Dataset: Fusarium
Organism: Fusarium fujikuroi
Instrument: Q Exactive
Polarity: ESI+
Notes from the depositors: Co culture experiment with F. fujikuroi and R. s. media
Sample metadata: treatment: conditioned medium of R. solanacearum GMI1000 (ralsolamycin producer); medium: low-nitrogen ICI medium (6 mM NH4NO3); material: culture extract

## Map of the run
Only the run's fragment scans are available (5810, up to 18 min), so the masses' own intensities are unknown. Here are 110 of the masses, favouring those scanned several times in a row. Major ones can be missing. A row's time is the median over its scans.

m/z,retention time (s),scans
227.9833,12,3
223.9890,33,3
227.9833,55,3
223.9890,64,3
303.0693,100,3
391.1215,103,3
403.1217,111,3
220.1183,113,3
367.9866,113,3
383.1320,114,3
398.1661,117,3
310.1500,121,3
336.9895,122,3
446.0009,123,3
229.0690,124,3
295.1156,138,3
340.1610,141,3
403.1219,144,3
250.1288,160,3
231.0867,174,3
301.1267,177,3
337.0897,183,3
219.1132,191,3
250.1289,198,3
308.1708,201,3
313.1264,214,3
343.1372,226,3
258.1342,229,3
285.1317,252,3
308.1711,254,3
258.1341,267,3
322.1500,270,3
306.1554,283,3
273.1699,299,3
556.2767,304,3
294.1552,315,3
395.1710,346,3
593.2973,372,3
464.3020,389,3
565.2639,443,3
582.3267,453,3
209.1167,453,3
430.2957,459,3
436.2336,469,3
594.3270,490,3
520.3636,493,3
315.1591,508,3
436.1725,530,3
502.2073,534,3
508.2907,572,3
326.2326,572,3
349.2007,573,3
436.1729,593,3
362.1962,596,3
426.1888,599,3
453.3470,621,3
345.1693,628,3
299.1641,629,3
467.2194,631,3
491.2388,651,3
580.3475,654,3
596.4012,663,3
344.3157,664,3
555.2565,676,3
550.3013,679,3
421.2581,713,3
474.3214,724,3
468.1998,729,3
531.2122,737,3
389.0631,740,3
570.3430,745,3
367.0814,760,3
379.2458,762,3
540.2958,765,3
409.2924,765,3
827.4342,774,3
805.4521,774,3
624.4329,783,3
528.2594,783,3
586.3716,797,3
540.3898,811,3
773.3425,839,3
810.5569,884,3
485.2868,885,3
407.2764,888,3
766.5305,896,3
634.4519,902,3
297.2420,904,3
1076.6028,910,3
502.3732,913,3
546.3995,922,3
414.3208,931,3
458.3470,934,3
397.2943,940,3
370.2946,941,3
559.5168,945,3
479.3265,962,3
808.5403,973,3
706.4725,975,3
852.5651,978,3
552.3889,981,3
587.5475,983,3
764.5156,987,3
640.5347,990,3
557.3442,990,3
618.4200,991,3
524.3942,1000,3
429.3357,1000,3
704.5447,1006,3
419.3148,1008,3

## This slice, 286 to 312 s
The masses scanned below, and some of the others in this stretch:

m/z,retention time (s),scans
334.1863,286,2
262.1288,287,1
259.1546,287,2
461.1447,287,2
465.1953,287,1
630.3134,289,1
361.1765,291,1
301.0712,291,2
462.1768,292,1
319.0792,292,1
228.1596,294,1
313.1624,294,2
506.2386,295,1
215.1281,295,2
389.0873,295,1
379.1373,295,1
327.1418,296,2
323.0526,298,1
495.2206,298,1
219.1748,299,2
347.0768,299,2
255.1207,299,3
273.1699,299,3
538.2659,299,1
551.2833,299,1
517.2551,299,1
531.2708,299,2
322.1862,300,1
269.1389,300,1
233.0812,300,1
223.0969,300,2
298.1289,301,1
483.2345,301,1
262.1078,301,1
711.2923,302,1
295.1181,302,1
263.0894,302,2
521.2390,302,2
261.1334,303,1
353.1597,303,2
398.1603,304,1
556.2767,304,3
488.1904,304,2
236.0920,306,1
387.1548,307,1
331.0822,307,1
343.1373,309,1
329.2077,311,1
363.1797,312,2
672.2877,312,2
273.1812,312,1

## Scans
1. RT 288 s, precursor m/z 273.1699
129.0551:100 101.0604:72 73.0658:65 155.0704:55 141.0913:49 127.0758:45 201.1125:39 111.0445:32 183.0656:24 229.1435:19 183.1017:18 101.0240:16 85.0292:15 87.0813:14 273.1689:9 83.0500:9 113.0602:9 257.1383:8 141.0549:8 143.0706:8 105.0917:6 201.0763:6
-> Formula candidates: C14H25O5+, score 0.85. If right, neutral C14H24O5, [M+H]+. If C14H25O5+: assigned ions: 257.1383 C13H21O5+, 229.1435 C12H21O4+, 201.1125 C10H17O4+, 201.0763 C9H13O5+, 183.1017 C10H15O3+, 155.0704 C8H11O3+, 143.0706 C7H11O3+, 141.0913 C8H13O2+, 141.0549 C7H9O3+, 129.0551 C6H9O3+, 127.0758 C7H11O2+, 113.0602 C6H9O2+, 111.0445 C6H7O2+, 105.0917 C5H13O2+, 101.0604 C5H9O2+, 101.0240 C4H5O3+, 87.0813 C5H11O+, 85.0292 C4H5O2+, 83.0500 C5H7O+, 73.0658 C4H9O+.

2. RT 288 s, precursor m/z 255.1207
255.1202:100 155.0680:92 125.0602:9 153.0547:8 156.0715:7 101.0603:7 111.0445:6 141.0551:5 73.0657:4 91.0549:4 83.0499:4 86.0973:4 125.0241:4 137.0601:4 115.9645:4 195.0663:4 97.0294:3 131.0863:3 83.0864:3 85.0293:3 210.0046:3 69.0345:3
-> Small ions: 101.0603 C5H9O2+.

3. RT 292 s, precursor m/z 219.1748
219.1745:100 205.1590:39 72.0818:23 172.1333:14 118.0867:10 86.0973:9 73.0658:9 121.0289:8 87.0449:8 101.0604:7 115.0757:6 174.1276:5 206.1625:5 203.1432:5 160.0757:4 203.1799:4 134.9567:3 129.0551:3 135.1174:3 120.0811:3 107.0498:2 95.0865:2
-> Small ions: 174.1276 C12H16N+, 135.1174 C10H15+, 107.0498 C7H7O+, 95.0865 C7H11+, 73.0658 C4H9O+.

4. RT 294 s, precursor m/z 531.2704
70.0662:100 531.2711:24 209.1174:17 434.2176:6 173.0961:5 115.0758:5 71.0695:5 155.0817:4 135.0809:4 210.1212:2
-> Small ions: 70.0662 C4H8N+. Often a marker: 70.0662 (proline immonium); isomers are possible. Formula candidates: C28H39N2O8+, score 0.43.

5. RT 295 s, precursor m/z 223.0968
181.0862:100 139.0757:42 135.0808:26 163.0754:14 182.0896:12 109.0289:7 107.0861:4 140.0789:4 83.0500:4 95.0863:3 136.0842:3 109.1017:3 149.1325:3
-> Likely formula C12H14O4 ([M+H]+, ion C12H15O4+). Estimated probability 0.77.
Peak formulas, by exact mass:
107.0861: C8H11+ loss of C4H4O4
109.0289: C6H5O2+ loss of C6H10O2
139.0757: C8H11O2+ loss of C4H4O2
163.0754: C10H11O2+ loss of C2H4O2
181.0862: C10H13O3+ loss of C2H2O

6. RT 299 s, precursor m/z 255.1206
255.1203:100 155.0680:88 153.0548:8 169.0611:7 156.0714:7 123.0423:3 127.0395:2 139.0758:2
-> Tentative composition C11H20NaO5+. Another ion of the same compound would help confirm this. Estimated probability 0.53.
Peak formulas, by exact mass:
153.0548: C8H9O3+
155.0680: C6H12NaO3+ loss of C5H8O2
255.1203: precursor

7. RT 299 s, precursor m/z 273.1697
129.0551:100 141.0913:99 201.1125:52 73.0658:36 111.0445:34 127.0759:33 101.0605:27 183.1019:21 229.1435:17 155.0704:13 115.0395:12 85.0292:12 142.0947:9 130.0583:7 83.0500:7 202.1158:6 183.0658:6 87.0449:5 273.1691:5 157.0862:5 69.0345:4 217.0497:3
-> Formula only (level 4): C14H24O5, [M+H]+.
Peak formulas, by exact mass:
73.0658: C4H9O+
83.0500: C5H7O+ loss of C9H18O4
85.0292: C4H5O2+ loss of C10H20O3
87.0449: C4H7O2+ loss of C10H18O3
101.0605: C5H9O2+ loss of C9H16O3
111.0445: C6H7O2+ loss of C8H18O3
115.0395: C5H7O3+ loss of C9H18O2
127.0759: C7H11O2+ loss of C7H14O3
129.0551: C6H9O3+ loss of C8H16O2
141.0913: C8H13O2+ loss of C6H12O3
155.0704: C8H11O3+ loss of C6H14O2
157.0862: C8H13O3+ loss of C6H12O2
183.1019: C10H15O3+ loss of C4H10O2
201.1125: C10H17O4+ loss of C4H8O
229.1435: C12H21O4+ loss of C2H4O
273.1691: precursor

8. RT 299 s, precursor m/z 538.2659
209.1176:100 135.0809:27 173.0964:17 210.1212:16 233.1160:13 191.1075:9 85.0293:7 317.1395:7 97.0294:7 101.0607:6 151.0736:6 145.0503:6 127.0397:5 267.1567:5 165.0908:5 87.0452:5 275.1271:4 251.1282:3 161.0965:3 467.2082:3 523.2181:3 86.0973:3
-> Tentative composition C27H40NO10+. Another ion of the same compound would help confirm this. Estimated probability 0.51.
Peak formulas, by exact mass:
85.0293: C4H5O2+
87.0452: C4H7O2+
97.0294: C5H5O2+
101.0607: C5H9O2+
127.0397: C6H7O3+
145.0503: C6H9O4+
165.0908: C10H13O2+
173.0964: C12H13O+
191.1075: C12H15O2+
209.1176: C12H17O3+
317.1395: C18H21O5+

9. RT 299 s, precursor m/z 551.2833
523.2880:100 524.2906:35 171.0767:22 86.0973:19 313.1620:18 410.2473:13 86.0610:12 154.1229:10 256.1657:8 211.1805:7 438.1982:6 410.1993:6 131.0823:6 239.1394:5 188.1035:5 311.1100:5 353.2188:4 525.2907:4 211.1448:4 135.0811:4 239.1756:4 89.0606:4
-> Small ions: 171.0767 C7H11N2O3+, 86.0973 C5H12N+, 86.0610 C4H8NO+. Often a marker: 86.0973 (leucine or isoleucine immonium); isomers are possible.

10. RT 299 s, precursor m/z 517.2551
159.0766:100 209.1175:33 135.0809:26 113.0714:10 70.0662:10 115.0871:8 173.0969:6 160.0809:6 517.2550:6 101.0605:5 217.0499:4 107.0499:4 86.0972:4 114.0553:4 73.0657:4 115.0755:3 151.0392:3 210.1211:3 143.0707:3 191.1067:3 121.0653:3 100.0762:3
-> Small ions: 159.0766 C6H11N2O3+, 115.0871 C5H11N2O+, 113.0714 C5H9N2O+, 101.0605 C5H9O2+, 70.0662 C4H8N+. Formula candidates: C27H37N2O8+, score 0.10.

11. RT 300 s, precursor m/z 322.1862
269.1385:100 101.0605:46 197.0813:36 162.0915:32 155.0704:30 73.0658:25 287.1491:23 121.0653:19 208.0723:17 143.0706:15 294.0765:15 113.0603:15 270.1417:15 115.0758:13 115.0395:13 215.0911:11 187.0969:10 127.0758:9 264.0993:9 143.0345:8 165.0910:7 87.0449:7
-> Composition C14H28NO7+; not identified further. A better scan would help confirm this. Estimated probability 0.93.
Peak formulas, by exact mass:
73.0658: C4H9O+
87.0449: C4H7O2+
101.0605: C5H9O2+
113.0603: C6H9O2+
115.0395: C5H7O3+
115.0758: C6H11O2+
127.0758: C7H11O2+ loss of C7H17NO5
143.0345: C6H7O4+
143.0706: C7H11O3+ loss of C7H17NO4
155.0704: C8H11O3+
162.0915: C10H12NO+
165.0910: C10H13O2+
187.0969: C9H15O4+ loss of C5H13NO3
269.1385: C14H21O5+ loss of 2 H2O + NH3
287.1491: C14H23O6+ loss of H2O + NH3

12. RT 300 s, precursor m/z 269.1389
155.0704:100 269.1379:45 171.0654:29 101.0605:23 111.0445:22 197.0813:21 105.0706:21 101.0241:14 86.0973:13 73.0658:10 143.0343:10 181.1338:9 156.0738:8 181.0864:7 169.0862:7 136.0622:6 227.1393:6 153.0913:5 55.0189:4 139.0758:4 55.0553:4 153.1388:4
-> Small ions: 111.0445 C6H7O2+, 105.0706 C8H9+, 101.0605 C5H9O2+, 101.0241 C4H5O3+, 86.0973 C5H12N+, 73.0658 C4H9O+.

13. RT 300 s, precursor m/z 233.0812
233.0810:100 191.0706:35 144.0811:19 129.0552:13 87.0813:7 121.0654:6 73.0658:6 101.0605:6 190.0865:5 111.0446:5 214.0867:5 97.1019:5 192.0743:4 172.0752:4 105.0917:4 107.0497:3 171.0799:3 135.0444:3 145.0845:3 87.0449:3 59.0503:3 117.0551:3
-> Tentative composition C13H13O4+. Estimated probability 0.65.
Peak formulas, by exact mass:
59.0503: C3H7O+ loss of C10H6O3
87.0449: C4H7O2+ loss of C9H6O2
101.0605: C5H9O2+ loss of C8H4O2
107.0497: C7H7O+ loss of C6H6O3
111.0446: C6H7O2+ loss of C7H6O2
117.0551: C5H9O3+ loss of C8H4O
129.0552: C6H9O3+ loss of C7H4O
135.0444: C8H7O2+ loss of C5H6O2
191.0706: C11H11O3+ loss of C2H2O
233.0810: precursor

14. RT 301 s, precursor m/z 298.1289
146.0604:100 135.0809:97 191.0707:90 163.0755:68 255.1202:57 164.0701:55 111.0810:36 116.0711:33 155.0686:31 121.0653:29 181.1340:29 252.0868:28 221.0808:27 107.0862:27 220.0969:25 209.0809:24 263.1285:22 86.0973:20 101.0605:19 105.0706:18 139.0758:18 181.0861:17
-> Formula candidates: C14H20NO6+, score 0.78. If right, neutral C14H19NO6, [M+H]+. If C14H20NO6+: peaks explained: 252.0868 C12H14NO5+, 221.0808 C12H13O4+, 220.0969 C12H14NO3+, 209.0809 C11H13O4+, 191.0707 C11H11O3+, 181.0861 C10H13O3+, 163.0755 C10H11O2+, 146.0604 C9H8NO+, 139.0758 C8H11O2+, 116.0711 C5H10NO2+, 111.0810 C7H11O+, 107.0862 C8H11+, 105.0706 C8H9+, 101.0605 C5H9O2+, 86.0973 C5H12N+.

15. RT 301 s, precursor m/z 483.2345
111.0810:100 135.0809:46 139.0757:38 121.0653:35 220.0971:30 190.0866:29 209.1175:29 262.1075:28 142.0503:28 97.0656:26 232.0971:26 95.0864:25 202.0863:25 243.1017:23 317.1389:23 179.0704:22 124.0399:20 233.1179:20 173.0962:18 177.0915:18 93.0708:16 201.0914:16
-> Small ions: 142.0503 C6H8NO3+, 124.0399 C6H6NO2+, 111.0810 C7H11O+, 97.0656 C6H9O+, 95.0864 C7H11+, 93.0708 C7H9+. Formula candidates: C23H35N2O9+, score 0.20.

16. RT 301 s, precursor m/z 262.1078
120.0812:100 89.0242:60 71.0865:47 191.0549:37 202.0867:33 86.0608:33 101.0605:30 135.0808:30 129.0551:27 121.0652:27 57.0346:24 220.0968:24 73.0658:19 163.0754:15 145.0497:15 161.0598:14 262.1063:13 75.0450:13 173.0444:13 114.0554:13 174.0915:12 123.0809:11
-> Tentative composition C14H16NO4+. Estimated probability 0.77.
Peak formulas, by exact mass:
57.0346: C3H5O+
71.0865: C5H11+ loss of C9H5NO4
73.0658: C4H9O+ loss of C10H7NO3
75.0450: C3H7O2+ loss of C11H9NO2
86.0608: C4H8NO+ loss of C10H8O3
89.0242: C3H5O3+ loss of C11H11NO
101.0605: C5H9O2+ loss of C9H7NO2
114.0554: C5H8NO2+ loss of C9H8O2
120.0812: C8H10N+ loss of C6H6O4
123.0809: C8H11O+ loss of C6H5NO3
129.0551: C6H9O3+ loss of C8H7NO
145.0497: C6H9O4+ loss of C8H7N
161.0598: C10H9O2+ loss of C4H7NO2
163.0754: C10H11O2+ loss of C4H5NO2
174.0915: C11H12NO+ loss of C3H4O3
202.0867: C12H12NO2+ loss of C2H4O2
220.0968: C12H14NO3+ loss of C2H2O
262.1063: precursor

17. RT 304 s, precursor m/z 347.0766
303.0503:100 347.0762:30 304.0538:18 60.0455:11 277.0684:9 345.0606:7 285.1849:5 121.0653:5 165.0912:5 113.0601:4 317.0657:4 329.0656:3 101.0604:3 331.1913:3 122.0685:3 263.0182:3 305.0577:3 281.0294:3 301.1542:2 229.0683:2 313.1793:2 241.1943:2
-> Tentative composition C17H15O8+. A better scan would help confirm this. Estimated probability 0.66.
Peak formulas, by exact mass:
113.0601: C6H9O2+
303.0503: C15H11O7+ loss of C2H4O
317.0657: C16H13O7+ loss of CH2O
347.0762: precursor

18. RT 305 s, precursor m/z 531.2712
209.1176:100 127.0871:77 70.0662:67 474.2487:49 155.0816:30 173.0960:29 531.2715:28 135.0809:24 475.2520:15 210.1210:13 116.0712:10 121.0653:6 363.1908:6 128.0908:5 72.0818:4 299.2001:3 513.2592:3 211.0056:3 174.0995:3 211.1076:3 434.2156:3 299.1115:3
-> Small ions: 127.0871 C6H11N2O+, 116.0712 C5H10NO2+, 70.0662 C4H8N+. Often a marker: 70.0662 (proline immonium); isomers are possible. Formula candidates: C28H39N2O8+, score 0.22.

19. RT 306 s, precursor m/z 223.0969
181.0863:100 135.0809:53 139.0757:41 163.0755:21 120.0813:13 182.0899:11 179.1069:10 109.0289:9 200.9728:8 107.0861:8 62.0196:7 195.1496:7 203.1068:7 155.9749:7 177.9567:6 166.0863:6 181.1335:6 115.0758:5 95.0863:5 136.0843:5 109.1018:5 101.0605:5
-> Losses from the precursor: C2H2O to 181.0863, C2H4O2 to 163.0755. Formula candidates: C12H15O4+, score 0.58. If right, neutral C12H14O4, [M+H]+. If C12H15O4+: fragment formulas: 181.0863 C10H13O3+, 179.1069 C11H15O2+, 163.0755 C10H11O2+, 139.0757 C8H11O2+, 115.0758 C6H11O2+, 109.1018 C8H13+, 109.0289 C6H5O2+, 107.0861 C8H11+, 101.0605 C5H9O2+, 95.0863 C7H11+.

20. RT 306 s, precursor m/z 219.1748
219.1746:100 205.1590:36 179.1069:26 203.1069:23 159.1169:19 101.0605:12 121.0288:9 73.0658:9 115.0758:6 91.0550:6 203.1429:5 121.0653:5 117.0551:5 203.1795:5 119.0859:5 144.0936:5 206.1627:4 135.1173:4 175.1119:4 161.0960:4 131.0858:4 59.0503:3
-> Tentative composition C15H23O+. Estimated probability 0.83.
Peak formulas, by exact mass:
59.0503: C3H7O+ loss of C12H16
73.0658: C4H9O+ loss of C11H14
91.0550: C7H7+ loss of C8H16O
119.0859: C9H11+ loss of C6H12O
131.0858: C10H11+ loss of C5H12O
135.1173: C10H15+ loss of C5H8O
144.0936: C11H12+•
159.1169: C12H15+ loss of C3H8O
161.0960: C11H13O+ loss of C4H10
175.1119: C12H15O+ loss of C3H8
203.1429: C14H19O+ loss of CH4
205.1590: C14H21O+ loss of CH2
219.1746: precursor

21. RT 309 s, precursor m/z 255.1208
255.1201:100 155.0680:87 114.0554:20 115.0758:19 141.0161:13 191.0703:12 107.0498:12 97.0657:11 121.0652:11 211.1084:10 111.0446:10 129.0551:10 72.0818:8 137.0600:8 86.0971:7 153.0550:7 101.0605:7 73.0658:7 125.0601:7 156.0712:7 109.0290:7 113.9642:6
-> Small ions: 129.0551 C6H9O3+, 115.0758 C6H11O2+, 101.0605 C5H9O2+, 97.0657 C6H9O+, 86.0971 C5H12N+, 73.0658 C4H9O+, 72.0818 C4H10N+.

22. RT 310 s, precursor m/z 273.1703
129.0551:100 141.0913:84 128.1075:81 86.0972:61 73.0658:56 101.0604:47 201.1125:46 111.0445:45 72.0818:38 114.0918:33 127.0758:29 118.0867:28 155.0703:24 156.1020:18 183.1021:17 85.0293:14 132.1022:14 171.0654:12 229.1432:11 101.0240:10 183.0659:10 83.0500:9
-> Small ions: 129.0551 C6H9O3+, 128.1075 C7H14NO+, 127.0758 C7H11O2+, 114.0918 C6H12NO+, 111.0445 C6H7O2+, 101.0604 C5H9O2+, 101.0240 C4H5O3+, 86.0972 C5H12N+, 85.0293 C4H5O2+, 83.0500 C5H7O+, 73.0658 C4H9O+, 72.0818 C4H10N+. Often a marker: 86.0972 (leucine or isoleucine immonium); isomers are possible.

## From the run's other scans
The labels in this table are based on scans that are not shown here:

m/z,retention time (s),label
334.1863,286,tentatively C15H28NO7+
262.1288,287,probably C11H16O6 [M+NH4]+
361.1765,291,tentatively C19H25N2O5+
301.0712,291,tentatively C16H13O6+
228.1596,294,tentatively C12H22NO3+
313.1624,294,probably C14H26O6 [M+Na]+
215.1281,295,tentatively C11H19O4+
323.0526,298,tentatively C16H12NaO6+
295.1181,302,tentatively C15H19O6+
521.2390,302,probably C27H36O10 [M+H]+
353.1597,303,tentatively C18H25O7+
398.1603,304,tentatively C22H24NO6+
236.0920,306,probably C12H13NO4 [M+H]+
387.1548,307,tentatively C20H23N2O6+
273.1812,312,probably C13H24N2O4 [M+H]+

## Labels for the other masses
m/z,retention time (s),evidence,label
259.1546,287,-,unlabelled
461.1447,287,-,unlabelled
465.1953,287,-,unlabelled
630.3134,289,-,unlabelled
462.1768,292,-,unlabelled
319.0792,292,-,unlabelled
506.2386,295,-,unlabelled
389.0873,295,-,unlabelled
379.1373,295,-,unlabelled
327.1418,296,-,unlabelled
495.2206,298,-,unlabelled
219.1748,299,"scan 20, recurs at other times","tentatively C15H23O+ (perhaps background, or a peak's tail)"
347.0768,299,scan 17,tentatively C17H15O8+
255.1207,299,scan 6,tentatively C11H20NaO5+
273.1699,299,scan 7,probably C14H24O5 [M+H]+
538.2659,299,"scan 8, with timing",probably [M+NH4]+ of the molecule that gives 521.2390 (C27H36O10)
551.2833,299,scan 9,unlabelled
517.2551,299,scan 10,unlabelled
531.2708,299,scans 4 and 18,unlabelled
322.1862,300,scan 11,probably C14H28NO7+
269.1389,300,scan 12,unlabelled
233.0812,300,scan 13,tentatively C13H13O4+
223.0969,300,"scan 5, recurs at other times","probably C12H14O4 [M+H]+ (perhaps background, or a peak's tail)"
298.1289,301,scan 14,unlabelled
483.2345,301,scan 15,unlabelled
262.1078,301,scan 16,tentatively C14H16NO4+
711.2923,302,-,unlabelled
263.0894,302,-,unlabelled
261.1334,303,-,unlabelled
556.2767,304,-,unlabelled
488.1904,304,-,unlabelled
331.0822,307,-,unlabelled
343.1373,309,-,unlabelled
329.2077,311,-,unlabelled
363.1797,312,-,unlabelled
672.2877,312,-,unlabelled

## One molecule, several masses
- At 302 s, 2 masses probably come from one molecule, C27H36O10: 521.2390 [M+H]+ and 538.2659 [M+NH4]+.